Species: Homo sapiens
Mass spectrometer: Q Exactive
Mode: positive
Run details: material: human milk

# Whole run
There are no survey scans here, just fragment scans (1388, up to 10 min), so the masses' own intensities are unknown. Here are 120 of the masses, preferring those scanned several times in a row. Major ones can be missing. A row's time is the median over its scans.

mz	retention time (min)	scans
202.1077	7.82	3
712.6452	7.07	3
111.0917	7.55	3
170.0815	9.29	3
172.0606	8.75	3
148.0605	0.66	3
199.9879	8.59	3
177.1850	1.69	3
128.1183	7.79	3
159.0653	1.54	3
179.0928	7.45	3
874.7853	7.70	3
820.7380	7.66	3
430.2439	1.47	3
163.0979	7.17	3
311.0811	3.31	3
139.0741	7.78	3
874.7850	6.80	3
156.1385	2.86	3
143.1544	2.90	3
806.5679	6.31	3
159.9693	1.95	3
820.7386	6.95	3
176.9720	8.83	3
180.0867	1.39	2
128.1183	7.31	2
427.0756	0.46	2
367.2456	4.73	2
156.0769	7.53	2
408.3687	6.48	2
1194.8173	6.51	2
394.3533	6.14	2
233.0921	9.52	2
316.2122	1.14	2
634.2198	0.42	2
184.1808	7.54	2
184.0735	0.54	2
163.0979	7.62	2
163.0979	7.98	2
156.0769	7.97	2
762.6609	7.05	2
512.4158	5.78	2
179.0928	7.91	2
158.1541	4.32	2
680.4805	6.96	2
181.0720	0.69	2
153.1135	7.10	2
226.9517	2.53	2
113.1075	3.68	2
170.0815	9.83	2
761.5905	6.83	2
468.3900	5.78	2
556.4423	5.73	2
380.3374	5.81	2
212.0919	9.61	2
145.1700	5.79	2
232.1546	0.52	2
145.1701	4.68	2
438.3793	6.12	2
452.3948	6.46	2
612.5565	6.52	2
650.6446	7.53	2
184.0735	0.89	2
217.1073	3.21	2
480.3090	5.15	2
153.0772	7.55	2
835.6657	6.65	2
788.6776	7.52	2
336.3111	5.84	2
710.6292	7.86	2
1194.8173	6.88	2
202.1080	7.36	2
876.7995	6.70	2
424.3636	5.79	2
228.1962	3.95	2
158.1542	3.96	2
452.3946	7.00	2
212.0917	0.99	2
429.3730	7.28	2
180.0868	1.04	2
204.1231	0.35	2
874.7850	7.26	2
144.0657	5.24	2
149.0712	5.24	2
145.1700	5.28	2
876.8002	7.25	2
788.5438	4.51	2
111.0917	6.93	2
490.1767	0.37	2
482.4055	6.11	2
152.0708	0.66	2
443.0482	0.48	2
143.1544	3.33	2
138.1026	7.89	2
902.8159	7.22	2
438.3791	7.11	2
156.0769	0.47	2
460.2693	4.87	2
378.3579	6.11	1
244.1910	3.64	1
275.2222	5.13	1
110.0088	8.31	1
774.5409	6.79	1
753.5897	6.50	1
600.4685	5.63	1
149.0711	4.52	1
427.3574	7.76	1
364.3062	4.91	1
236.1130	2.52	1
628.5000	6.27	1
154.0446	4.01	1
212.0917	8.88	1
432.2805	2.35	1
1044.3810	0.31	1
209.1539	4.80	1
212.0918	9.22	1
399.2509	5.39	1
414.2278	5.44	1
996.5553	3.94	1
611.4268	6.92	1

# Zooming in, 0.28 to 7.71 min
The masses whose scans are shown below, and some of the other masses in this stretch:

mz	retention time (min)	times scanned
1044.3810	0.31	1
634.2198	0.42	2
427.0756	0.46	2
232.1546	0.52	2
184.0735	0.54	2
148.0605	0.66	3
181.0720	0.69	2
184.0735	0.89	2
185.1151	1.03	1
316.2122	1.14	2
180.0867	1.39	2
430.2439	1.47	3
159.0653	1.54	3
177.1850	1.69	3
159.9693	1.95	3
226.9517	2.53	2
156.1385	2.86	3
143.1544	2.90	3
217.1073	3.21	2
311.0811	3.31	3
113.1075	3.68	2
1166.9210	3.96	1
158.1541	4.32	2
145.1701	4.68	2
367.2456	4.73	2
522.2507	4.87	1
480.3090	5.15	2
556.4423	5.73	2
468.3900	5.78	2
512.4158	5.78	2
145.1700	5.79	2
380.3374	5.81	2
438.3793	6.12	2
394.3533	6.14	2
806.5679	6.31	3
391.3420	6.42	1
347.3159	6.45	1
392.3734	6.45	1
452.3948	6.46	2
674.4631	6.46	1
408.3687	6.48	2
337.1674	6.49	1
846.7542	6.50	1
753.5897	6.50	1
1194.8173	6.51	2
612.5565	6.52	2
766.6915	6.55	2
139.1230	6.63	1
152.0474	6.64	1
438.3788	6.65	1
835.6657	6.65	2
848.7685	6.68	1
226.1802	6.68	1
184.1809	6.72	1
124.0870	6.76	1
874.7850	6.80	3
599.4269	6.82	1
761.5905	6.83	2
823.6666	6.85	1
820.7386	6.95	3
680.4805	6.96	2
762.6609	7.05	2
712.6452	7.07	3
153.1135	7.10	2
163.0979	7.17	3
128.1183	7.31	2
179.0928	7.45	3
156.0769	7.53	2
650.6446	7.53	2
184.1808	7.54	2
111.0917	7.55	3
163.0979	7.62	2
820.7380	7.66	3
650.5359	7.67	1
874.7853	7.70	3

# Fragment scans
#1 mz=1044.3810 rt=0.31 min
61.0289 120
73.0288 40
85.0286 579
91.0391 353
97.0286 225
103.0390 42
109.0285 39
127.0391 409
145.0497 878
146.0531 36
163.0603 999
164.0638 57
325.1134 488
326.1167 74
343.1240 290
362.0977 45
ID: Low-mass fragments fit 163.0603 C6H11O5+, 145.0497 C6H9O4+, 127.0391 C6H7O3+, 97.0286 C5H5O2+, 91.0391 C3H7O3+, 85.0286 C4H5O2+, 61.0289 C2H5O2+.

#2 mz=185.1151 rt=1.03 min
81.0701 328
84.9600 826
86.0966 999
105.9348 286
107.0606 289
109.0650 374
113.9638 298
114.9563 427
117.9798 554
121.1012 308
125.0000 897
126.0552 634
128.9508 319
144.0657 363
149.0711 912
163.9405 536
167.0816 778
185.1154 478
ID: Low-mass fragments fit 126.0552 C6H8NO2+, 109.0650 C7H9O+.

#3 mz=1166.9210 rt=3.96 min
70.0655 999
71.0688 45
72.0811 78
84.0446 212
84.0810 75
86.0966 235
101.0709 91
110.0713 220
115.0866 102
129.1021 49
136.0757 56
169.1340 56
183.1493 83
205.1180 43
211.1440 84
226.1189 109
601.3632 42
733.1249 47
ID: Low-mass fragments fit 169.1340 C9H17N2O+, 136.0757 C8H10NO+, 115.0866 C5H11N2O+, 110.0713 C5H8N3+, 101.0709 C4H9N2O+, 86.0966 C5H12N+, 84.0810 C5H10N+, 84.0446 C4H6NO+, 72.0811 C4H10N+, 70.0655 C4H8N+.

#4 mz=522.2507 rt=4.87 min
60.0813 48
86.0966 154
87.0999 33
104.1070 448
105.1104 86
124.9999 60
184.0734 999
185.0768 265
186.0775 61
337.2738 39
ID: Low-mass fragments fit 104.1070 C5H14NO+, 86.0966 C5H12N+.

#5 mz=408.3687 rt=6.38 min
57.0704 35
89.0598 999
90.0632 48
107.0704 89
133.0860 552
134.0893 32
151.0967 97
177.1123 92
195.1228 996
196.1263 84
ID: [M+NH4]+ of C22H46O5; a weak lead is 2-[2-[2-(2-tetradecoxyethoxy)ethoxy]ethoxy]ethanol, CCCCCCCCCCCCCCOCCOCCOCCOCCO or something close to it. Estimated probability 0.64.
Annotated peaks: m/z 195.1228 C8H19O5+; m/z 151.0967 C6H15O4+; m/z 107.0704 C4H11O3+

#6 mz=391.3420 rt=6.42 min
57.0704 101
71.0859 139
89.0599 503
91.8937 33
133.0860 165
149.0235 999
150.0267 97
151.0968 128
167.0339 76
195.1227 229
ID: Appears at about the same time as scan 5, and the two masses fit one molecule, C22H46O5, as [M+NH4]+ there and [M+H]+ here. The ion is then C22H47O5+.
Annotated peaks: m/z 195.1227 C8H19O5+ (C14H28 lost); m/z 151.0968 C6H15O4+; m/z 71.0859 C5H11+; m/z 57.0704 C4H9+

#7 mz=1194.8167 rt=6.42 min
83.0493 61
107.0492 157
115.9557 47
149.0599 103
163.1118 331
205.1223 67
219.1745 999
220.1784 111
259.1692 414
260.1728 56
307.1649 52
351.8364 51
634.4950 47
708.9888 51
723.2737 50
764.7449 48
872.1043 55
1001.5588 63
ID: [M+NH4]+ of C73H108O12, probably Antioxidant 1010, CC(C)(C)c1cc(CCC(=O)OCC(COC(=O)CCc2cc(C(C)(C)C)c(O)c(C(C)(C)C)c2)(COC(=O)CCc2cc(C(C)(C)C)c(O)c(C(C)(C)C)c2)COC(=O)CCc2cc(C(C)(C)C)c(O)c(C(C)(C)C)c2)cc(C(C)(C)C)c1O. Estimated probability 0.70.
Structure candidates for C73H108O12 [M+NH4]+, most likely first: Antioxidant 1010, CC(C)(C)c1cc(CCC(=O)OCC(COC(=O)CCc2cc(C(C)(C)C)c(O)c(C(C)(C)C)c2)(COC(=O)CCc2cc(C(C)(C)C)c(O)c(C(C)(C)C)c2)COC(=O)CCc2cc(C(C)(C)C)c(O)c(C(C)(C)C)c2)cc(C(C)(C)C)c1O: 0.70; other: 0.30
Annotated peaks: m/z 259.1692 C17H23O2+; m/z 219.1745 C15H23O+; m/z 205.1223 C13H17O2+; m/z 163.1118 C11H15O+; m/z 149.0599 C9H9O2+; m/z 107.0492 C7H7O+ hydroxybenzyl; m/z 83.0493 C5H7O+

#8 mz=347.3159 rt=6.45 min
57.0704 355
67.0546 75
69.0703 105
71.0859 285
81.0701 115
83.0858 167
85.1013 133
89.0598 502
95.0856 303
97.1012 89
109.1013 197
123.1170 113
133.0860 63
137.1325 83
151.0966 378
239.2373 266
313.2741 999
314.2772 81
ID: [M+H]+ of C20H42O4; a weak lead is 2-[2-(2-tetradecoxyethoxy)ethoxy]ethanol, CCCCCCCCCCCCCCOCCOCCOCCO or something close to it. Estimated probability 0.64. Likely class: Organooxygen compounds.
Annotated peaks: m/z 313.2741 C19H37O3+; m/z 151.0966 C6H15O4+ (C14H28 lost); m/z 137.1325 C10H17+; m/z 123.1170 C9H15+; m/z 109.1013 C8H13+; m/z 97.1012 C7H13+; m/z 95.0856 C7H11+; m/z 85.1013 C6H13+; m/z 83.0858 C6H11+; m/z 81.0701 C6H9+; m/z 71.0859 C5H11+; m/z 69.0703 C5H9+; m/z 67.0546 C5H7+; m/z 57.0704 C4H9+

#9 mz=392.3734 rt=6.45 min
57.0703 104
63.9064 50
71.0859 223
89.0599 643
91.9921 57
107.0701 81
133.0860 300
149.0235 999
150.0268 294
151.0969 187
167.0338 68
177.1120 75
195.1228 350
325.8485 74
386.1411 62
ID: Composition C22H50NO4+; not identified further.

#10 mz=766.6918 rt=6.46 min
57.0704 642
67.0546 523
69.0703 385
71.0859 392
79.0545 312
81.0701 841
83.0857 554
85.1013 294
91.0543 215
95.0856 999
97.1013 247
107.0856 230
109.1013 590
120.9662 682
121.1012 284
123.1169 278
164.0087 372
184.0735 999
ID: Low-mass fragments fit 123.1169 C9H15+, 121.1012 C9H13+, 109.1013 C8H13+, 107.0856 C8H11+, 97.1013 C7H13+, 95.0856 C7H11+, 91.0543 C7H7+, 85.1013 C6H13+, 83.0857 C6H11+, 81.0701 C6H9+, 79.0545 C6H7+, 71.0859 C5H11+, 69.0703 C5H9+, 67.0546 C5H7+, 57.0704 C4H9+.

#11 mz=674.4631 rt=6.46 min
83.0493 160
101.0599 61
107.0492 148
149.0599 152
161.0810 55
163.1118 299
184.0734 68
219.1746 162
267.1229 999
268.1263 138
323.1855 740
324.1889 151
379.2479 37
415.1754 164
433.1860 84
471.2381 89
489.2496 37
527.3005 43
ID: [M+NH4]+ of C39H60O8, probably CC(C)(C)c1cc(CCC(=O)OCC(CO)(CO)COC(=O)CCc2cc(C(C)(C)C)c(O)c(C(C)(C)C)c2)cc(C(C)(C)C)c1O. Estimated probability 0.75. Likely class: Benzene and substituted derivatives.
Structure candidates for C39H60O8 [M+NH4]+, most likely first: CC(C)(C)c1cc(CCC(=O)OCC(CO)(CO)COC(=O)CCc2cc(C(C)(C)C)c(O)c(C(C)(C)C)c2)cc(C(C)(C)C)c1O: 0.75; other: 0.25
Annotated peaks: m/z 433.1860 C23H29O8+; m/z 323.1855 C18H27O5+; m/z 267.1229 C14H19O5+; m/z 219.1746 C15H23O+; m/z 163.1118 C11H15O+; m/z 161.0810 C7H13O4+; m/z 149.0599 C9H9O2+; m/z 107.0492 C7H7O+ hydroxybenzyl; m/z 101.0599 C5H9O2+; m/z 83.0493 C5H7O+

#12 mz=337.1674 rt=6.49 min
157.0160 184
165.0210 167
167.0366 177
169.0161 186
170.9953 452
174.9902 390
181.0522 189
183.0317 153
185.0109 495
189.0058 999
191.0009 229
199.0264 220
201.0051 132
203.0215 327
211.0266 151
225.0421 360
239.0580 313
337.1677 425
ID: Reads as metal adduct ion. Estimated probability 0.88.

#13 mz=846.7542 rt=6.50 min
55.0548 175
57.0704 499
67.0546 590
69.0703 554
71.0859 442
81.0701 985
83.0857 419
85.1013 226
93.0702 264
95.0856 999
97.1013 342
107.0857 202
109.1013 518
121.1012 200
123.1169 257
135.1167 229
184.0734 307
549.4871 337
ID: Low-mass fragments fit 135.1167 C10H15+, 123.1169 C9H15+, 121.1012 C9H13+, 109.1013 C8H13+, 107.0857 C8H11+, 97.1013 C7H13+, 95.0856 C7H11+, 93.0702 C7H9+, 85.1013 C6H13+, 83.0857 C6H11+, 81.0701 C6H9+, 71.0859 C5H11+, 69.0703 C5H9+, 67.0546 C5H7+, 57.0704 C4H9+, 55.0548 C4H7+.

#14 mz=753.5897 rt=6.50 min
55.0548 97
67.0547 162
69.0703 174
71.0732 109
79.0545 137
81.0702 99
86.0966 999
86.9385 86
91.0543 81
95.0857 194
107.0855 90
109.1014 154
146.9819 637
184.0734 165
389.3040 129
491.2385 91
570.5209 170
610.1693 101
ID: A weak lead: SM 36:1;O2, C41H83N2O6P, [M+Na]+. Estimated probability 0.52.
Annotated peaks: m/z 570.5209 C36H69NNaO2+ (C5H14NO4P lost); m/z 389.3040 C23H42NaO3+; m/z 146.9819 C2H5NaO4P+; m/z 109.1014 C8H13+; m/z 107.0855 C8H11+; m/z 95.0857 C7H11+; m/z 91.0543 C7H7+; m/z 86.0966 C5H12N+; m/z 81.0702 C6H9+; m/z 79.0545 C6H7+; m/z 69.0703 C5H9+; m/z 67.0547 C5H7+; m/z 55.0548 C4H7+

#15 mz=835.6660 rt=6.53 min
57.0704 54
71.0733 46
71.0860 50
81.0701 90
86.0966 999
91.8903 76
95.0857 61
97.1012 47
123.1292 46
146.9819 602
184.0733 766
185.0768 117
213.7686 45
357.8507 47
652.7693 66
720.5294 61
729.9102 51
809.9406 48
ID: Tentative composition C47H93N2NaO6P+. Estimated probability 0.65.
Annotated peaks: m/z 720.5294 C40H76NNaO6P+ (C7H17N lost); m/z 146.9819 C2H5NaO4P+; m/z 97.1012 C7H13+; m/z 95.0857 C7H11+; m/z 86.0966 C5H12N+; m/z 81.0701 C6H9+; m/z 71.0860 C5H11+; m/z 57.0704 C4H9+

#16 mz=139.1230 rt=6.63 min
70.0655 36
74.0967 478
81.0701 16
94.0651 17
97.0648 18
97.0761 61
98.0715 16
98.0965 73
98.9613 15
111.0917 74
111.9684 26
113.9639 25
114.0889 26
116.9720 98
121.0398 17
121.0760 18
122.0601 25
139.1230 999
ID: Tentative composition C8H15N2+. Estimated probability 0.88.
Annotated peaks: m/z 139.1230 C8H15N2+ (precursor); m/z 111.0917 C6H11N2+ (C2H4 lost); m/z 98.0965 C6H12N+ (C2H3N lost); m/z 97.0761 C5H9N2+ (C3H6 lost); m/z 74.0967 C4H12N+ (C4H3N lost); m/z 70.0655 C4H8N+ (C4H7N lost)

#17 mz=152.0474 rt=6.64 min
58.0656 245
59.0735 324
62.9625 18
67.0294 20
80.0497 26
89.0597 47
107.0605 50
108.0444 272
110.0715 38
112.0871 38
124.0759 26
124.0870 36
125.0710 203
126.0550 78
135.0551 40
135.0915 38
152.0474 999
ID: Composition C6H11KNO+; not identified further. This ion alone may not settle the call.

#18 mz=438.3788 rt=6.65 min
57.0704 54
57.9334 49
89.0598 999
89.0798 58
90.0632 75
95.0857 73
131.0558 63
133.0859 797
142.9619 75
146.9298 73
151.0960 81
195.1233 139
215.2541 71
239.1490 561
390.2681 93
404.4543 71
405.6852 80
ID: C23H52NO6+; most likely C23H48O6 as [M+NH4]+. No structure assigned. Estimated probability 0.87. Likely class: Organooxygen compounds.
Structure candidates for C23H48O6 [M+NH4]+, most likely first: 2-[2-[2-[2-(2-tridecoxyethoxy)ethoxy]ethoxy]ethoxy]ethanol, CCCCCCCCCCCCCOCCOCCOCCOCCOCCO: 0.13; CCCCCCCCCCCC(C)OCCOCCOCCOCCOCCO (in silico): 0.08; CCCCCCCC(CCCCC)OCCOCCOCCOCCOCCO: 0.03; other: 0.76
Annotated peaks: m/z 239.1490 C10H23O6+ (C13H29N lost); m/z 195.1233 C8H19O5+; m/z 151.0960 C6H15O4+; m/z 95.0857 C7H11+; m/z 57.0704 C4H9+

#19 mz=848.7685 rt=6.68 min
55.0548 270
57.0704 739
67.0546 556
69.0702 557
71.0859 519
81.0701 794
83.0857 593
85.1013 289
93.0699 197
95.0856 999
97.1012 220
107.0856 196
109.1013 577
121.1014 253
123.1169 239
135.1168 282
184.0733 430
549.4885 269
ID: Low-mass fragments fit 135.1168 C10H15+, 123.1169 C9H15+, 121.1014 C9H13+, 109.1013 C8H13+, 107.0856 C8H11+, 97.1012 C7H13+, 95.0856 C7H11+, 93.0699 C7H9+, 85.1013 C6H13+, 83.0857 C6H11+, 81.0701 C6H9+, 71.0859 C5H11+, 69.0702 C5H9+, 67.0546 C5H7+, 57.0704 C4H9+.

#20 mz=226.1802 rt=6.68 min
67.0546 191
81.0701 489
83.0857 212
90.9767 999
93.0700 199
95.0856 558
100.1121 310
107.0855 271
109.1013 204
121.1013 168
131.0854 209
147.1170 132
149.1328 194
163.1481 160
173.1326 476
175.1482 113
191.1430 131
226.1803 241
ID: Tentative composition C13H24NO2+. Estimated probability 0.56.
Annotated peaks: m/z 226.1803 C13H24NO2+ (precursor); m/z 191.1430 C13H19O+ (H2O + NH3 lost); m/z 173.1326 C13H17+ (2 H2O + NH3 lost); m/z 163.1481 C12H19+ (CH5NO2 lost); m/z 149.1328 C11H17+ (C2H7NO2 lost); m/z 147.1170 C11H15+; m/z 131.0854 C10H11+; m/z 121.1013 C9H13+ (C4H11NO2 lost); m/z 109.1013 C8H13+ (C5H11NO2 lost); m/z 107.0855 C8H11+ (C5H13NO2 lost); m/z 100.1121 C6H14N+ (C7H10O2 lost); m/z 95.0856 C7H11+ (C6H13NO2 lost); m/z 93.0700 C7H9+ (C6H15NO2 lost); m/z 83.0857 C6H11+ (C7H13NO2 lost); m/z 81.0701 C6H9+ (C7H15NO2 lost); m/z 67.0546 C5H7+ (C8H17NO2 lost)

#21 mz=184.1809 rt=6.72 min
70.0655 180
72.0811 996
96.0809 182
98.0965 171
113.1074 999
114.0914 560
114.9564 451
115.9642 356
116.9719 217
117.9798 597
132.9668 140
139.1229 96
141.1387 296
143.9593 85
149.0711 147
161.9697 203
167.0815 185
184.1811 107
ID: Composition C10H22N3+; not identified further.

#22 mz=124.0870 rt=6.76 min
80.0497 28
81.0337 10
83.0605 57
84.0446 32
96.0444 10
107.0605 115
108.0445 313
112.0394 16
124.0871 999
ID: C6H10N3+; most likely C6H9N3 as [M+H]+. No structure assigned.

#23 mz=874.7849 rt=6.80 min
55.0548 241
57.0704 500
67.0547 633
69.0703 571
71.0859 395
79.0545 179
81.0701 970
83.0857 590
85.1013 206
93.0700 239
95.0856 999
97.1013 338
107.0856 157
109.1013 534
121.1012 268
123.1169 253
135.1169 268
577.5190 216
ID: Tentative composition C55H104NO6+.
Annotated peaks: m/z 577.5190 C37H69O4+; m/z 135.1169 C10H15+; m/z 123.1169 C9H15+; m/z 121.1012 C9H13+; m/z 109.1013 C8H13+; m/z 107.0856 C8H11+; m/z 97.1013 C7H13+; m/z 95.0856 C7H11+; m/z 93.0700 C7H9+; m/z 85.1013 C6H13+; m/z 83.0857 C6H11+; m/z 81.0701 C6H9+; m/z 79.0545 C6H7+; m/z 71.0859 C5H11+; m/z 69.0703 C5H9+; m/z 67.0547 C5H7+; m/z 57.0704 C4H9+; m/z 55.0548 C4H7+

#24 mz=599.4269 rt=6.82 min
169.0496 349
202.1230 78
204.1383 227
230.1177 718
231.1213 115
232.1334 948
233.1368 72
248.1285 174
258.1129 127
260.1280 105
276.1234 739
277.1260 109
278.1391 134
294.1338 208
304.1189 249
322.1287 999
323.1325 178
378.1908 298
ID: Tentative composition C32H59N2O8+. This ion alone may not settle the call. Estimated probability 0.65.
Annotated peaks: m/z 322.1287 C16H20NO6+; m/z 304.1189 C16H18NO5+; m/z 294.1338 C15H20NO5+; m/z 278.1391 C15H20NO4+; m/z 276.1234 C15H18NO4+; m/z 260.1280 C15H18NO3+; m/z 258.1129 C15H16NO3+; m/z 248.1285 C14H18NO3+; m/z 232.1334 C14H18NO2+; m/z 230.1177 C14H16NO2+; m/z 204.1383 C13H18NO+; m/z 202.1230 C13H16NO+; m/z 169.0496 C8H9O4+

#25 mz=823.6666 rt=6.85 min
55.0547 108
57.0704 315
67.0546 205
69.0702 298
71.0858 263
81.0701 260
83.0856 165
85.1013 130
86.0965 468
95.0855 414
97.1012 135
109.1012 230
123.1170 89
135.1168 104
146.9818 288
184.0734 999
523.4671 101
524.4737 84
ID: Low-mass fragments fit 135.1168 C10H15+, 123.1170 C9H15+, 109.1012 C8H13+, 97.1012 C7H13+, 95.0855 C7H11+, 86.0965 C5H12N+, 85.1013 C6H13+, 83.0856 C6H11+, 81.0701 C6H9+, 71.0858 C5H11+, 69.0702 C5H9+, 67.0546 C5H7+, 57.0704 C4H9+, 55.0547 C4H7+.

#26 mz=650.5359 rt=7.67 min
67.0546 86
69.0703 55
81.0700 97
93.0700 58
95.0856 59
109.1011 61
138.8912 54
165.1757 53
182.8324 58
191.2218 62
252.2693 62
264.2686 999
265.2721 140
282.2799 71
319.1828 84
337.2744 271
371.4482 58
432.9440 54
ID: Tentative composition C39H72NO6+. Estimated probability 0.75.
Annotated peaks: m/z 337.2744 C21H37O3+; m/z 282.2799 C18H36NO+; m/z 264.2686 C18H34N+; m/z 252.2693 C17H34N+; m/z 109.1011 C8H13+; m/z 95.0856 C7H11+; m/z 93.0700 C7H9+; m/z 81.0700 C6H9+; m/z 69.0703 C5H9+; m/z 67.0546 C5H7+

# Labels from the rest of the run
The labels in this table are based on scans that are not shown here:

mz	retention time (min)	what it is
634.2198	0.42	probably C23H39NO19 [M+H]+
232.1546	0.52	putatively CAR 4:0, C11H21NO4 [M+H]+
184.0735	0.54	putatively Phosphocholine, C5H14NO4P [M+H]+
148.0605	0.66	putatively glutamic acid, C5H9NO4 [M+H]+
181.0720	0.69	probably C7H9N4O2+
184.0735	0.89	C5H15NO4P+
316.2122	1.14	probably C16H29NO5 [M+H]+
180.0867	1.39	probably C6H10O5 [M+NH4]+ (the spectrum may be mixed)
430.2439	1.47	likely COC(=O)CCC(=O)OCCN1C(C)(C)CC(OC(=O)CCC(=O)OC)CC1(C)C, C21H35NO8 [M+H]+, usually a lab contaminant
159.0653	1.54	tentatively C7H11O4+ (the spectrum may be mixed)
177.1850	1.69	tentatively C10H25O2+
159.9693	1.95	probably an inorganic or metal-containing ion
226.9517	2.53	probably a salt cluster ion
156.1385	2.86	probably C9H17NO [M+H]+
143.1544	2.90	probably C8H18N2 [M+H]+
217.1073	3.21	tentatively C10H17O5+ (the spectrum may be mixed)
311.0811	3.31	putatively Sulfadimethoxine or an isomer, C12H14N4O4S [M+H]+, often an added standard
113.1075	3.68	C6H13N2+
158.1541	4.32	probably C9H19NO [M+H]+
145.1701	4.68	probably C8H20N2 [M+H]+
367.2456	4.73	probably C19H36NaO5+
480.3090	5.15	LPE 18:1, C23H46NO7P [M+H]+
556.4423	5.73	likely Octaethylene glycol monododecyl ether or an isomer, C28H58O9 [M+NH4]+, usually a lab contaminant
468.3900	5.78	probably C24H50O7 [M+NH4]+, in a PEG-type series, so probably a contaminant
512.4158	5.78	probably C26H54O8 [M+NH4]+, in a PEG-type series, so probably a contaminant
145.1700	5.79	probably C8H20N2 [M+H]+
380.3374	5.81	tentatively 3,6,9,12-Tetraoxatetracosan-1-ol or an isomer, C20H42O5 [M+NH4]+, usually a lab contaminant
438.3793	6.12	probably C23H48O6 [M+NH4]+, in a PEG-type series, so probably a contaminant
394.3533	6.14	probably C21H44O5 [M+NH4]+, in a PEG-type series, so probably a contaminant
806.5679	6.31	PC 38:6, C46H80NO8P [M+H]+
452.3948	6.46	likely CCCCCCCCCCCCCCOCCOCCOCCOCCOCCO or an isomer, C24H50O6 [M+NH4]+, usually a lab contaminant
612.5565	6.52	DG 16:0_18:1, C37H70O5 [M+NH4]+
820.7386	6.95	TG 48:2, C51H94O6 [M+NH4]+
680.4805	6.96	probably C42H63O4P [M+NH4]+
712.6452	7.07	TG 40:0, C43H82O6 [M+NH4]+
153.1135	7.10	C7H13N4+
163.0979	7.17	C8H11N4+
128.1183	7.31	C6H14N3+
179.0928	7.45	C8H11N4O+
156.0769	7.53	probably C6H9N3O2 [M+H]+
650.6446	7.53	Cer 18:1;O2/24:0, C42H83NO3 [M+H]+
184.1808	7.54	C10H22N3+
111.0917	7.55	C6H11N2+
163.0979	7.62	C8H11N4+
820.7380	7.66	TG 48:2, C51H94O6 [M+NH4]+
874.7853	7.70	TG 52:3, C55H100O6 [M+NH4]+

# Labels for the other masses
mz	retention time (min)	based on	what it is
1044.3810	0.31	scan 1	unlabelled
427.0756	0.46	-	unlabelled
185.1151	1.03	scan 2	unlabelled
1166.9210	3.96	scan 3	unlabelled
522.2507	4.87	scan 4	unlabelled
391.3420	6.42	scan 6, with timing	probably [M+H]+ of the molecule that gives 408.3687 (C22H46O5), usually a lab contaminant
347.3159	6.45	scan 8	tentatively 2-[2-(2-tetradecoxyethoxy)ethoxy]ethanol or an isomer, C20H42O4 [M+H]+, usually a lab contaminant
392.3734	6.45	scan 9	probably C22H50NO4+
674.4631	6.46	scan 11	likely CC(C)(C)c1cc(CCC(=O)OCC(CO)(CO)COC(=O)CCc2cc(C(C)(C)C)c(O)c(C(C)(C)C)c2)cc(C(C)(C)C)c1O, C39H60O8 [M+NH4]+, usually a lab contaminant
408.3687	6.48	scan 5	tentatively 2-[2-[2-(2-tetradecoxyethoxy)ethoxy]ethoxy]ethanol or an isomer, C22H46O5 [M+NH4]+, usually a lab contaminant
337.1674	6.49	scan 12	probably a metal adduct ion
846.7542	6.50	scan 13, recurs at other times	unlabelled (perhaps background, or a peak's tail)
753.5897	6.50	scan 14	tentatively SM 36:1;O2, C41H83N2O6P [M+Na]+
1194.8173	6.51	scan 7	likely Antioxidant 1010, C73H108O12 [M+NH4]+, usually a lab contaminant
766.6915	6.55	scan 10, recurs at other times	unlabelled (perhaps background, or a peak's tail)
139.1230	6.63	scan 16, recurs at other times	tentatively C8H15N2+ (perhaps background, or a peak's tail)
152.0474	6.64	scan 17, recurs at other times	probably C6H11KNO+ (perhaps background, or a peak's tail)
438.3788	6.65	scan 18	probably C23H48O6 [M+NH4]+
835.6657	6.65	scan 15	tentatively C47H93N2NaO6P+
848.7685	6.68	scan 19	unlabelled
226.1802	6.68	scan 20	tentatively C13H24NO2+
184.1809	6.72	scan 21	probably C10H22N3+
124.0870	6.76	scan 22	probably C6H9N3 [M+H]+
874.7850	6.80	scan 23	tentatively C55H104NO6+
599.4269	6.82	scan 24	tentatively C32H59N2O8+
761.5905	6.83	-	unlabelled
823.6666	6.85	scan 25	unlabelled
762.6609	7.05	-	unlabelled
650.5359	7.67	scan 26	tentatively C39H72NO6+

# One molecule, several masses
- At 6.48 min, 2 masses probably come from one molecule, tentatively 2-[2-[2-(2-tetradecoxyethoxy)ethoxy]ethoxy]ethanol or an isomer (C22H46O5), usually a lab contaminant: 408.3687 [M+NH4]+ and 391.3420 [M+H]+.